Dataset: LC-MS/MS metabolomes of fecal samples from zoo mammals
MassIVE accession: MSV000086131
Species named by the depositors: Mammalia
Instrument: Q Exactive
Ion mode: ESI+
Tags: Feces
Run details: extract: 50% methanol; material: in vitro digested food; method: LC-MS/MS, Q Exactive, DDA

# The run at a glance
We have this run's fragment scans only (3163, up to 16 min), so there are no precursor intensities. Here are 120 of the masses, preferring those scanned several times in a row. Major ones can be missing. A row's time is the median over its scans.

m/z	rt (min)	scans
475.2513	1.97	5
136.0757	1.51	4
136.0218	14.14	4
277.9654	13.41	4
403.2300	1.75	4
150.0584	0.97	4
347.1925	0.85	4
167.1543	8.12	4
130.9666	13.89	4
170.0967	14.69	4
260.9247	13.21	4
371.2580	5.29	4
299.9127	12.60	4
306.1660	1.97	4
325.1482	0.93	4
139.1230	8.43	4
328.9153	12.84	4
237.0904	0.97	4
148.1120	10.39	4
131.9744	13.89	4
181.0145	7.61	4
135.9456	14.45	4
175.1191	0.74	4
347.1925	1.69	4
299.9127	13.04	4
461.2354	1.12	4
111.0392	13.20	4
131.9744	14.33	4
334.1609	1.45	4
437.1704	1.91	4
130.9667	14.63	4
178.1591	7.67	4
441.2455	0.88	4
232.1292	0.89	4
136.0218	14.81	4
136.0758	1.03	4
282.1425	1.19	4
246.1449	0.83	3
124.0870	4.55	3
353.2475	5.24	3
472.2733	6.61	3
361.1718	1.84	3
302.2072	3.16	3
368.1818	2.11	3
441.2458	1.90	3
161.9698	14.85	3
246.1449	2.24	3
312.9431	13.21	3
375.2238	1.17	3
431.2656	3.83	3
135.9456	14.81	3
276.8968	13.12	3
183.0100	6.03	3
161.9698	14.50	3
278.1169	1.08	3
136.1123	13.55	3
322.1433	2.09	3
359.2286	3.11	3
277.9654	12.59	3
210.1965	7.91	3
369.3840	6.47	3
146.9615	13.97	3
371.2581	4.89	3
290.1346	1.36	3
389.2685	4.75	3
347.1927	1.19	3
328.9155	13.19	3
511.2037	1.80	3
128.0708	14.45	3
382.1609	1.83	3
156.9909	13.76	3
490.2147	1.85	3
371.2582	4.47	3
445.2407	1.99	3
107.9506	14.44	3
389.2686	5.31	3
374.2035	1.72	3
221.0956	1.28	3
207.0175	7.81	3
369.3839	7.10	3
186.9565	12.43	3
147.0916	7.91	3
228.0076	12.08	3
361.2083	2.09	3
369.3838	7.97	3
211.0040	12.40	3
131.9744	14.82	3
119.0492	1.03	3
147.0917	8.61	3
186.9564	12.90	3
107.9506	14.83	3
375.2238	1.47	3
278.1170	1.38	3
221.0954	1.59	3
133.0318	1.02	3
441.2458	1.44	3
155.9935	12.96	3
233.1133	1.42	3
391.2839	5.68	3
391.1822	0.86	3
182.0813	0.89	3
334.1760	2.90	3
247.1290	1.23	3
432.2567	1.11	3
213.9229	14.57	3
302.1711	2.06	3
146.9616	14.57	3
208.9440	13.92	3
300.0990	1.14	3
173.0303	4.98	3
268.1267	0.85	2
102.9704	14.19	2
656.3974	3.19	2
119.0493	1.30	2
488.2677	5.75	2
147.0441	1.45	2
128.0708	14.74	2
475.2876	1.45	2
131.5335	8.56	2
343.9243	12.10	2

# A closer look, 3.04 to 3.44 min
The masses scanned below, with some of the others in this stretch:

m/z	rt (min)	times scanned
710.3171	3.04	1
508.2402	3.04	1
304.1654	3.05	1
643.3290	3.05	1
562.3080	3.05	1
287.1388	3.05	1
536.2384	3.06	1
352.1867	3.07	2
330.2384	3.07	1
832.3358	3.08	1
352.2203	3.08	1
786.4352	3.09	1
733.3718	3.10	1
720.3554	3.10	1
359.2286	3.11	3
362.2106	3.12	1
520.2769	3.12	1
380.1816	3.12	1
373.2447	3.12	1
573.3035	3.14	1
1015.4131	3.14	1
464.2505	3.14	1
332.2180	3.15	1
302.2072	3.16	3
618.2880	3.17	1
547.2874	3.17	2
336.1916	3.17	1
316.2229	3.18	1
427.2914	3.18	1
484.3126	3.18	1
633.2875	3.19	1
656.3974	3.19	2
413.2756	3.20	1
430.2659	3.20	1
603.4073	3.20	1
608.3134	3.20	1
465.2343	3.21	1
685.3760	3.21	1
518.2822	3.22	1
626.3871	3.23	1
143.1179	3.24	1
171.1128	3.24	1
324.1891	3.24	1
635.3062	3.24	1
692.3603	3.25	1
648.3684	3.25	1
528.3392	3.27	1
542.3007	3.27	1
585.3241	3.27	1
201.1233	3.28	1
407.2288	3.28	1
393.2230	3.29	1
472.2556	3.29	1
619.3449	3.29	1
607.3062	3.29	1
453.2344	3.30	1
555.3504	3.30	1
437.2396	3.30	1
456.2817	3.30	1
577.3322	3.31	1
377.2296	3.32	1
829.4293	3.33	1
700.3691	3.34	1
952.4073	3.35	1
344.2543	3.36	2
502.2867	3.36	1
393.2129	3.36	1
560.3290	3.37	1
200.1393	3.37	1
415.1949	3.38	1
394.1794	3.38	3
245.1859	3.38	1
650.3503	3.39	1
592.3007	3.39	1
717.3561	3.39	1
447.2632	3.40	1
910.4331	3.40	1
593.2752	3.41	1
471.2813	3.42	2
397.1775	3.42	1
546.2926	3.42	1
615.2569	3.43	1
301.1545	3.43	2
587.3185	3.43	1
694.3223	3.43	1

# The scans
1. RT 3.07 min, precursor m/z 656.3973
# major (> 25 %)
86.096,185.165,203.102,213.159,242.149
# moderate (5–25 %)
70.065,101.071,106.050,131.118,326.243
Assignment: Ion formula probably C30H54N7O9+. This ion alone may not settle the call.

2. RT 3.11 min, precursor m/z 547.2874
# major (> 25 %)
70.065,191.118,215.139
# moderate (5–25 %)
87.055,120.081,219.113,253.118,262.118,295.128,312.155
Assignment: Assigned ions: 215.139 C10H19N2O3+, 191.118 C11H15N2O+, 120.081 C8H10N+, 70.065 C4H8N+. C26H39N6O7+; most likely C26H38N6O7 as [M+H]+. No structure assigned.
Ranked candidates for C26H38N6O7 [M+H]+:
CC(NC(=O)C(N)CC(N)=O)C(=O)NC(Cc1ccccc1)C(=O)N1CCCC1C(=O)NC(C(=O)O)C(C)C (in silico): 11%
something else: 89%

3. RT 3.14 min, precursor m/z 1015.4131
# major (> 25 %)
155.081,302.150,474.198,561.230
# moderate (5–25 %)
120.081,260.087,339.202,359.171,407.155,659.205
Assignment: Small ions: 155.081 C7H11N2O2+, 120.081 C8H10N+.

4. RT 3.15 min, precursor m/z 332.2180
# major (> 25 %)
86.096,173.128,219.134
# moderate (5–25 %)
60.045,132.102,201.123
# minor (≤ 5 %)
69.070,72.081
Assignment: C15H30N3O5+; most likely C15H29N3O5 as [M+H]+. No structure assigned.
Ranked candidates for C15H29N3O5 [M+H]+:
Ile-Ser-Ile, CCC(C)C(N)C(=O)NC(CO)C(=O)NC(C(=O)O)C(C)CC: 11%
Leu-Ser-Leu, CC(C)CC(N)C(=O)NC(CO)C(=O)NC(CC(C)C)C(=O)O: 6%
Ile-Ser-Leu, CCC(C)C(N)C(=O)NC(CO)C(=O)NC(CC(C)C)C(=O)O: 4%
Leu-Ser-Ile, CCC(C)C(NC(=O)C(CO)NC(=O)C(N)CC(C)C)C(=O)O: 4%
something else: 75%

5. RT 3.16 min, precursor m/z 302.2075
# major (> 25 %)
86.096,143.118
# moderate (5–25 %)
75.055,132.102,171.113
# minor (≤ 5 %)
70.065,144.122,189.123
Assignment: Fragment formulas: 171.113 C8H15N2O2+, 143.118 C7H15N2O+, 132.102 C6H14NO2+, 86.096 C5H12N+, 75.055 C2H7N2O+. C14H28N3O4+; most likely C14H27N3O4 as [M+H]+. No structure assigned.
Ranked candidates for C14H27N3O4 [M+H]+:
Gly-Ile-Ile, CCC(C)C(NC(=O)C(NC(=O)CN)C(C)CC)C(=O)O: 17%
Gly-Leu-Ile, CCC(C)C(NC(=O)C(CC(C)C)NC(=O)CN)C(=O)O: 5%
Gly-Ile-Leu, CCC(C)C(NC(=O)CN)C(=O)NC(CC(C)C)C(=O)O: 4%
something else: 74%

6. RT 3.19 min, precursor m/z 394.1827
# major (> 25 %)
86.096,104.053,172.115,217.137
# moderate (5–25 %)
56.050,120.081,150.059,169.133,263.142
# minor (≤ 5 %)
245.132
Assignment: Assigned ions: 217.137 C10H21N2OS+, 172.115 C9H18NS+, 104.053 C4H10NS+. C16H32N3O4S2+; most likely C16H31N3O4S2 as [M+H]+. No structure assigned.
Ranked candidates for C16H31N3O4S2 [M+H]+:
Met-Ile-Met, CCC(C)C(NC(=O)C(N)CCSC)C(=O)NC(CCSC)C(=O)O: 22%
Met-Leu-Met, CSCCC(N)C(=O)NC(CC(C)C)C(=O)NC(CCSC)C(=O)O: 13%
something else: 65%

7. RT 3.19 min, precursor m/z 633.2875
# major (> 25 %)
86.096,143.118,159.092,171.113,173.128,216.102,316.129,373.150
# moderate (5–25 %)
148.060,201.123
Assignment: Small ions: 173.128 C8H17N2O2+, 171.113 C8H15N2O2+, 159.092 C10H11N2+, 143.118 C7H15N2O+, 86.096 C5H12N+. Formula candidates: C29H41N6O10+, score 0.11.

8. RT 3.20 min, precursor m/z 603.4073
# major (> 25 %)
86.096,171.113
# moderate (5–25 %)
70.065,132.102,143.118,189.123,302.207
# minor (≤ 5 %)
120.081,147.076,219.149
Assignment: C28H55N6O8+; most likely C14H27N3O4 as [2M+H]+. No structure assigned. This ion alone may not settle the call.

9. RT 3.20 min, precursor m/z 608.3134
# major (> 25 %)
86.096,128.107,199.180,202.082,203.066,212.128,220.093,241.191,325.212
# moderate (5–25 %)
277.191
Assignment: Small ions: 128.107 C7H14NO+, 86.096 C5H12N+.

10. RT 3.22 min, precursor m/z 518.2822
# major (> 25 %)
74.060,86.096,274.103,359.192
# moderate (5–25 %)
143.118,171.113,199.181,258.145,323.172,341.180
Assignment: Fragments: 359.192 C15H27N4O6+, 341.180 C14H29O9+, 274.103 C10H16N3O6+, 143.118 C7H15N2O+, 86.096 C5H12N+, 74.060 C3H8NO+. C22H40N5O9+; most likely C22H39N5O9 as [M+H]+. No structure assigned.

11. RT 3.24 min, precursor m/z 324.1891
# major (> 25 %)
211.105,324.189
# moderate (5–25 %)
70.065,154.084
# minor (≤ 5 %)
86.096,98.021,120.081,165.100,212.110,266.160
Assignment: Assigned ions: 211.105 C8H16N2NaO3+, 154.084 C6H13NNaO2+. C14H27N3NaO4+; most likely C14H27N3O4 as [M+Na]+. No structure assigned.

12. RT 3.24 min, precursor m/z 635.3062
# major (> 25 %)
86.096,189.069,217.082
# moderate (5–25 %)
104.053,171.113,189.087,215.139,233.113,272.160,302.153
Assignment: Ion formula probably C26H47N6O10S+.
Ranked candidates for C26H46N6O10S [M+H]+:
CCC(C)C(NC(=O)CNC(=O)C(N)CCSC)C(=O)NC(CC(=O)O)C(=O)NC(C(=O)NC(C(=O)O)C(C)C)C(C)O (in silico): 11%
something else: 89%

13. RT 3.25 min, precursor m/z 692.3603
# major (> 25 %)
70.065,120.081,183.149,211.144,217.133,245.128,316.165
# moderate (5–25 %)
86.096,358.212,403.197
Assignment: Small ions: 120.081 C8H10N+, 86.096 C5H12N+, 70.065 C4H8N+. Formula candidates: C31H54N3O14+, score 0.13.

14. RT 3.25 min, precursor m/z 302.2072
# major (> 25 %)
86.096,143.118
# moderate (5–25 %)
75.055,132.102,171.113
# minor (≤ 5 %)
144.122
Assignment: Assigned product ions: 143.118 C7H15N2O+, 132.102 C6H14NO2+, 86.096 C5H12N+, 75.055 C2H7N2O+. C14H28N3O4+; most likely C14H27N3O4 as [M+H]+. No structure assigned.
Ranked candidates for C14H27N3O4 [M+H]+:
Gly-Ile-Ile, CCC(C)C(NC(=O)C(NC(=O)CN)C(C)CC)C(=O)O: 17%
Gly-Leu-Ile, CCC(C)C(NC(=O)C(CC(C)C)NC(=O)CN)C(=O)O: 5%
Gly-Ile-Leu, CCC(C)C(NC(=O)CN)C(=O)NC(CC(C)C)C(=O)O: 4%
something else: 74%

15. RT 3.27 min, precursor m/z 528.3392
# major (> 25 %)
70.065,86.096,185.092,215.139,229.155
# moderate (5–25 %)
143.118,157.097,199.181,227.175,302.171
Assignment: C25H46N5O7+; most likely C25H45N5O7 as [M+H]+. No structure assigned.

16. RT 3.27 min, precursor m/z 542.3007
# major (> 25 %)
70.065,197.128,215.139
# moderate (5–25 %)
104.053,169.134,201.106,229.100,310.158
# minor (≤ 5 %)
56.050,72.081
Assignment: Fragments: 215.139 C10H19N2O3+, 201.106 C9H17N2OS+, 197.128 C10H17N2O2+, 169.134 C9H17N2O+, 104.053 C4H10NS+, 70.065 C4H8N+. C25H44N5O6S+; most likely C25H43N5O6S as [M+H]+. No structure assigned.
Ranked candidates for C25H43N5O6S [M+H]+:
CSCCC(NC(=O)C(NC(=O)C1CCCN1)C(C)C)C(=O)N1CCCC1C(=O)NC(C(=O)O)C(C)C (in silico): 15%
something else: 85%

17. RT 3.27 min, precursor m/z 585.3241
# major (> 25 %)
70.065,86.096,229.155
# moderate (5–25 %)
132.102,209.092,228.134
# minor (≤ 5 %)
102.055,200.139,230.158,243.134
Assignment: Fragments: 229.155 C11H21N2O3+, 228.134 C10H18N3O3+, 209.092 C10H13N2O3+, 132.102 C6H14NO2+, 86.096 C5H12N+, 70.065 C4H8N+. Composition C26H45N6O9+; not identified further.

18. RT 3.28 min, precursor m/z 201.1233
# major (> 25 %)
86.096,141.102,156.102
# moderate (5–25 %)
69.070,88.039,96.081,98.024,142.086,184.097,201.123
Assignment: Assigned ions: 156.102 C8H14NO2+, 141.102 C7H13N2O+, 98.024 C4H4NO2+, 88.039 C3H6NO2+, 86.096 C5H12N+, 69.070 C5H9+. Ion formula probably C9H17N2O3+.

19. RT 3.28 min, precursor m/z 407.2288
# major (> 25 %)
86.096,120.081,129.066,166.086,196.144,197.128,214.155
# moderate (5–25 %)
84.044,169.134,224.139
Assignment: C20H31N4O5+; most likely C20H30N4O5 as [M+H]+. No structure assigned. Likely class: Polypeptides.
Ranked candidates for C20H30N4O5 [M+H]+:
Gln-Leu-Phe, CC(C)CC(NC(=O)C(N)CCC(N)=O)C(=O)NC(Cc1ccccc1)C(=O)O: 43%
Gln-Ile-Phe, CCC(C)C(NC(=O)C(N)CCC(N)=O)C(=O)NC(Cc1ccccc1)C(=O)O: 12%
something else: 45%

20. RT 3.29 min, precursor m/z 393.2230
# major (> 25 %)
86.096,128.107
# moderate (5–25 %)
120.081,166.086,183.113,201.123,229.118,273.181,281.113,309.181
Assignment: C17H33N2O8+; most likely C17H32N2O8 as [M+H]+. No structure assigned. This scan alone may not settle the call.

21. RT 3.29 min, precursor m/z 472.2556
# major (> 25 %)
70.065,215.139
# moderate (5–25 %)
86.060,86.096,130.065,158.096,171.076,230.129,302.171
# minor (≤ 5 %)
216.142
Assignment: Peaks explained: 215.139 C10H19N2O3+, 70.065 C4H8N+. C24H34N5O5+; most likely C24H33N5O5 as [M+H]+. No structure assigned. Likely class: Polypeptides.
Ranked candidates for C24H33N5O5 [M+H]+:
CC(NC(=O)C(N)Cc1c[nH]c2ccccc12)C(=O)N1CCCC1C(=O)NC(C(=O)O)C(C)C (in silico): 15%
CC(N)C(=O)NC(Cc1c[nH]c2ccccc12)C(=O)N1CCCC1C(=O)NC(C(=O)O)C(C)C (in silico): 3%
something else: 82%

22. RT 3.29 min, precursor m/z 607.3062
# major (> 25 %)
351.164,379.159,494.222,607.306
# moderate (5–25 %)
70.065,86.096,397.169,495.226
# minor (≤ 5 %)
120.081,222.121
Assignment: C26H44N6NaO9+; most likely C26H44N6O9 as [M+Na]+. No structure assigned. This ion alone may not settle the call.

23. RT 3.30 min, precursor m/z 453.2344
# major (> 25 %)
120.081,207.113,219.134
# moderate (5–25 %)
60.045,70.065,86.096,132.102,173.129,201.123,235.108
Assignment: Fragments: 219.134 C9H19N2O4+, 207.113 C11H15N2O2+, 120.081 C8H10N+. C21H33N4O7+; most likely C21H32N4O7 as [M+H]+. No structure assigned. Likely class: Polypeptides.
Ranked candidates for C21H32N4O7 [M+H]+:
CC(C)CC(NC(=O)C(CO)NC(=O)C(Cc1ccccc1)NC(=O)C(N)CO)C(=O)O (in silico): 7%
CCC(C)C(NC(=O)C(CO)NC(=O)C(Cc1ccccc1)NC(=O)C(N)CO)C(=O)O (in silico): 4%
something else: 89%

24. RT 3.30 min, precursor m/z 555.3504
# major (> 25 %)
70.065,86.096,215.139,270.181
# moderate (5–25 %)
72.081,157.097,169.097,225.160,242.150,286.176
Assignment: Assigned ions: 270.181 C13H24N3O3+, 225.160 C12H21N2O2+, 215.139 C10H19N2O3+, 86.096 C5H12N+, 72.081 C4H10N+, 70.065 C4H8N+. C26H47N6O7+; most likely C26H46N6O7 as [M+H]+. No structure assigned. Likely class: Polypeptides.

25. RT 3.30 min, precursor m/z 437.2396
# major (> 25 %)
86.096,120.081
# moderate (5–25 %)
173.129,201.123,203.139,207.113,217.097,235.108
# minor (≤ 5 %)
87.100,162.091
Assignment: C21H33N4O6+; most likely C21H32N4O6 as [M+H]+. No structure assigned.

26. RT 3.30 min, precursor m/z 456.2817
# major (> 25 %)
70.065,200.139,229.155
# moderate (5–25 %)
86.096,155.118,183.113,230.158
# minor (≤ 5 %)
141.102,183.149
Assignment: Fragments: 229.155 C11H21N2O3+, 200.139 C9H18N3O2+, 70.065 C4H8N+. Composition C21H38N5O6+; not identified further.

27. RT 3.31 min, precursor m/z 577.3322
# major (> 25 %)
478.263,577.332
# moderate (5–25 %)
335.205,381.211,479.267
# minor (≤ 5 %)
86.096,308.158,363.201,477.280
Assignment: Comes out with scan 24, and together they fit one molecule, C26H46N6O7, as [M+H]+ there and [M+Na]+ here. That would make the ion C26H46N6NaO7+.

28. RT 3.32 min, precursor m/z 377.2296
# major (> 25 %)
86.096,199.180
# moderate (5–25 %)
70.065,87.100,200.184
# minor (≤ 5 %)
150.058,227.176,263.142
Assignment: Small ions: 86.096 C5H12N+, 70.065 C4H8N+.

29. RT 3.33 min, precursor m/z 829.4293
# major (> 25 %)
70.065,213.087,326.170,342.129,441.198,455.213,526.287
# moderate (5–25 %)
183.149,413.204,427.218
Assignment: Small ions: 70.065 C4H8N+.

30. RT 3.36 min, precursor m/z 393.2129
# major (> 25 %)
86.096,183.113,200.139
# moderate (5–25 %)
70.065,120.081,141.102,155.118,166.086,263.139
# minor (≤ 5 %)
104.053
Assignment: Assigned ions: 200.139 C9H18N3O2+, 183.113 C9H15N2O2+, 166.086 C9H12NO2+, 155.118 C8H15N2O+, 141.102 C7H13N2O+, 86.096 C5H12N+. C19H29N4O5+; most likely C19H28N4O5 as [M+H]+. No structure assigned.
Ranked candidates for C19H28N4O5 [M+H]+:
Asn-Ile-Phe, CCC(C)C(NC(=O)C(N)CC(N)=O)C(=O)NC(Cc1ccccc1)C(=O)O: 6%
Asn-Leu-Phe, CC(C)CC(NC(=O)C(N)CC(N)=O)C(=O)NC(Cc1ccccc1)C(=O)O: 5%
something else: 89%

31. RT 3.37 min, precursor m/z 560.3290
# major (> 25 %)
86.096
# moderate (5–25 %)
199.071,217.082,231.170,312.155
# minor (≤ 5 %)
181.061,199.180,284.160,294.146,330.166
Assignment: Composition C25H46N5O9+; not identified further. This ion alone may not settle the call.

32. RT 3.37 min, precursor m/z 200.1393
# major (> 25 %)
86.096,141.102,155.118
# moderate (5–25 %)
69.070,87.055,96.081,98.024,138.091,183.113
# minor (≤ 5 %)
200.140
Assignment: Fragments: 155.118 C8H15N2O+, 141.102 C7H13N2O+, 86.096 C5H12N+. Ion formula probably C9H18N3O2+. Likely class: Carboxylic acids and derivatives.

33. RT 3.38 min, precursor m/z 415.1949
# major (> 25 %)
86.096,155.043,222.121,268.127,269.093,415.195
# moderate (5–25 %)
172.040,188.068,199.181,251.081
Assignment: Comes out with scan 30, and together they fit one molecule, C19H28N4O5, as [M+H]+ there and [M+Na]+ here. [M+Na]+ of C19H28N4O5; a weak lead is Asn-Leu-Phe, CC(C)CC(NC(=O)C(N)CC(N)=O)C(=O)NC(Cc1ccccc1)C(=O)O or something close to it. Likely class: Polypeptides. This ion alone may not settle the call.

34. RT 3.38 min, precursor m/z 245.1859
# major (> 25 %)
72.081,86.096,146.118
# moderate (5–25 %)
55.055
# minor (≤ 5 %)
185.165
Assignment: Assigned ions: 146.118 C7H16NO2+, 86.096 C5H12N+, 72.081 C4H10N+, 55.055 C4H7+. C12H25N2O3+; most likely C12H24N2O3 as [M+H]+. No structure assigned. Likely class: Carboxylic acids and derivatives.

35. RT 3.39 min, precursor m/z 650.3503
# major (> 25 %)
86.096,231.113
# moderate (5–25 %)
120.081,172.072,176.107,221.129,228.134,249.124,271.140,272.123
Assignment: Fragments: 231.113 C13H15N2O2+, 86.096 C5H12N+. Composition C30H48N7O9+; not identified further. Likely class: Polypeptides.

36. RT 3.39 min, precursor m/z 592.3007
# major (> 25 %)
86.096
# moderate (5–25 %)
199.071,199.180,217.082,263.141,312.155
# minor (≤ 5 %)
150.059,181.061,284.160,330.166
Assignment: C25H46N5O9S+; most likely C25H45N5O9S as [M+H]+. No structure assigned.

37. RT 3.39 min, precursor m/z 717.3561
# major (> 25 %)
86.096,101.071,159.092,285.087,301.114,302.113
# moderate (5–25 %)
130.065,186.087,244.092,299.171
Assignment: Fragments: 302.113 C15H16N3O4+, 301.114 C11H17N4O6+, 285.087 C15H13N2O4+, 159.092 C10H11N2+, 101.071 C4H9N2O+, 86.096 C5H12N+. C33H49N8O10+; most likely C33H48N8O10 as [M+H]+. No structure assigned. Likely class: Polypeptides.
Ranked candidates for C33H48N8O10 [M+H]+:
CC(C)CC(NC(=O)CNC(=O)C(CCC(N)=O)NC(=O)C(CC(=O)O)NC(=O)C(N)Cc1c[nH]c2ccccc12)C(=O)NC(C(=O)O)C(C)C (in silico): 12%
something else: 88%

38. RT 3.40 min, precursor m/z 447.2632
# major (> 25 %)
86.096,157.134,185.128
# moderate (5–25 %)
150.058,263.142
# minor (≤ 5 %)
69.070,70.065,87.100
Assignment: Assigned product ions: 185.128 C9H17N2O2+, 86.096 C5H12N+. Ion formula probably C20H39N4O5S+.

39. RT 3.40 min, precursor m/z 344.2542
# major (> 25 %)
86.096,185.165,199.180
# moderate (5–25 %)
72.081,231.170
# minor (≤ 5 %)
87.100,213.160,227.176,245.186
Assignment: Fragments: 199.180 C11H23N2O+, 86.096 C5H12N+. [M+H]+ of C17H33N3O4; a weak lead is Val-Leu-Ile, CCC(C)C(NC(=O)C(CC(C)C)NC(=O)C(N)C(C)C)C(=O)O or something close to it. Likely class: Polypeptides.

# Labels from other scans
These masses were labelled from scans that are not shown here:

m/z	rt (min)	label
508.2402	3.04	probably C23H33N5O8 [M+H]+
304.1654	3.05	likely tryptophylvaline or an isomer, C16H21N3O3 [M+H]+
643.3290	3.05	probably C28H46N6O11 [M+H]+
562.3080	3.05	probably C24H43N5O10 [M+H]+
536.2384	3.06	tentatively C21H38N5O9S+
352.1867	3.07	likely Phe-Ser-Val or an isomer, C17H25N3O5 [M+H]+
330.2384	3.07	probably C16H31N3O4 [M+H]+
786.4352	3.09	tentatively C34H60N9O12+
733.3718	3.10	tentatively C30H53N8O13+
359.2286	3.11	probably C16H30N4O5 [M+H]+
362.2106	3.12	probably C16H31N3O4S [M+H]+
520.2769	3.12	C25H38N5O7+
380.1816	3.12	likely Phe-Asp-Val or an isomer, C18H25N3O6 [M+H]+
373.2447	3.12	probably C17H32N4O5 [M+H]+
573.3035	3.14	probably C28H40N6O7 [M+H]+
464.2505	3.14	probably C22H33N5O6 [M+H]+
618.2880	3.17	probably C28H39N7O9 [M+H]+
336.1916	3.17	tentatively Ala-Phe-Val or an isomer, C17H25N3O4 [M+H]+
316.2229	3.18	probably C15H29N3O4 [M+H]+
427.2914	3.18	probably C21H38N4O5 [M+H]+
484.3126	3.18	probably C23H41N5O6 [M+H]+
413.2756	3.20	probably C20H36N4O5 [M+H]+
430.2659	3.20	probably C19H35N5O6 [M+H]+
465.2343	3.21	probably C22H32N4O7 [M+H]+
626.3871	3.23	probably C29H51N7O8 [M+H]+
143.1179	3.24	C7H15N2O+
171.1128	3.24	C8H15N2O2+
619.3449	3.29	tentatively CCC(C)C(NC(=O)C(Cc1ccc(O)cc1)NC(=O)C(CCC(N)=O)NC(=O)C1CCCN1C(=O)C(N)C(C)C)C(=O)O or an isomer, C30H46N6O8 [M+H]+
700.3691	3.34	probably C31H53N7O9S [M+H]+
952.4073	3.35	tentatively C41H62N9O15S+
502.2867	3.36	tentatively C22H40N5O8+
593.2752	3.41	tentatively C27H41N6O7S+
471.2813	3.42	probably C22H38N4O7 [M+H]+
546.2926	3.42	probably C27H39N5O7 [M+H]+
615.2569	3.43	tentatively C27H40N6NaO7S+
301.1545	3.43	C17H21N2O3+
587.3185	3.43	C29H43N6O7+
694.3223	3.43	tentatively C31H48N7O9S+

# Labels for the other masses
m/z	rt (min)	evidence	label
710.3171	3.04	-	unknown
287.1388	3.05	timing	probably [M+H-NH3]+ of the molecule that gives 304.1654 (likely tryptophylvaline or an isomer)
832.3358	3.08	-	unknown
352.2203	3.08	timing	probably [M+Na]+ of the molecule that gives 330.2384 (C16H31N3O4)
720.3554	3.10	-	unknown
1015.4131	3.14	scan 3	unknown
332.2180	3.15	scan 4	probably C15H29N3O5 [M+H]+
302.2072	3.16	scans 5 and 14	probably C14H27N3O4 [M+H]+
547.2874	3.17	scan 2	probably C26H38N6O7 [M+H]+
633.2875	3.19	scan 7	unknown
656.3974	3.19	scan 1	tentatively C30H54N7O9+
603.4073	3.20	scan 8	probably C14H27N3O4 [2M+H]+
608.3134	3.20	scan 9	unknown
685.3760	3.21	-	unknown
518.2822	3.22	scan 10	probably C22H39N5O9 [M+H]+
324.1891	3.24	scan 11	probably C14H27N3O4 [M+Na]+
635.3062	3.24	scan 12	tentatively C26H47N6O10S+
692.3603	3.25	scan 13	unknown
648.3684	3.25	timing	probably [M+Na]+ of the molecule that gives 626.3871 (C29H51N7O8)
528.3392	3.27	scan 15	probably C25H45N5O7 [M+H]+
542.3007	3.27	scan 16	probably C25H43N5O6S [M+H]+
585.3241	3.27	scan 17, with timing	probably [M+H]+ of the molecule that gives 607.3062 (C26H44N6O9)
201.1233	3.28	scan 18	tentatively C9H17N2O3+
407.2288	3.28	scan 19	probably C20H30N4O5 [M+H]+
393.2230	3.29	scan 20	probably C17H32N2O8 [M+H]+
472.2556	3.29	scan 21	probably C24H33N5O5 [M+H]+
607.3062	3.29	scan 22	probably C26H44N6O9 [M+Na]+
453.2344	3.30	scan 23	probably C21H32N4O7 [M+H]+
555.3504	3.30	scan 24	probably C26H46N6O7 [M+H]+
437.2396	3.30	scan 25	probably C21H32N4O6 [M+H]+
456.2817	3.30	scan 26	C21H38N5O6+
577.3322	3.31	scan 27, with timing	probably [M+Na]+ of the molecule that gives 555.3504 (C26H46N6O7)
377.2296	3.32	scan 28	unknown
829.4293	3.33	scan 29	unknown
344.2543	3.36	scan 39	tentatively Val-Leu-Ile or an isomer, C17H33N3O4 [M+H]+
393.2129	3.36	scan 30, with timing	probably [M+H]+ of the molecule that gives 415.1949 (tentatively Asn-Leu-Phe or an isomer)
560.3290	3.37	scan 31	probably C25H46N5O9+
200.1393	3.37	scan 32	tentatively C9H18N3O2+
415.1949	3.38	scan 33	tentatively Asn-Leu-Phe or an isomer, C19H28N4O5 [M+Na]+
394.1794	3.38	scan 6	probably C16H31N3O4S2 [M+H]+
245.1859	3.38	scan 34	probably C12H24N2O3 [M+H]+
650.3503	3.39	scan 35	C30H48N7O9+
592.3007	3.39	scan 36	probably C25H45N5O9S [M+H]+
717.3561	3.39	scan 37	probably C33H48N8O10 [M+H]+
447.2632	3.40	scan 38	tentatively C20H39N4O5S+
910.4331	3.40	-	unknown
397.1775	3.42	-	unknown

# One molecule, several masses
- At 3.05 min, 2 masses probably come from one molecule, likely tryptophylvaline or an isomer (C16H21N3O3): 304.1654 [M+H]+ and 287.1388 [M+H-NH3]+.
- At 3.07 min, 2 masses probably come from one molecule, C16H31N3O4: 330.2384 [M+H]+ and 352.2203 [M+Na]+.
- At 3.23 min, 2 masses probably come from one molecule, C29H51N7O8: 626.3871 [M+H]+ and 648.3684 [M+Na]+.
- At 3.29 min, 2 masses probably come from one molecule, C26H44N6O9: 607.3062 [M+Na]+ and 585.3241 [M+H]+.
- At 3.30 min, 2 masses probably come from one molecule, C26H46N6O7: 555.3504 [M+H]+ and 577.3322 [M+Na]+.
- At 3.38 min, 2 masses probably come from one molecule, tentatively Asn-Leu-Phe or an isomer (C19H28N4O5): 415.1949 [M+Na]+ and 393.2129 [M+H]+.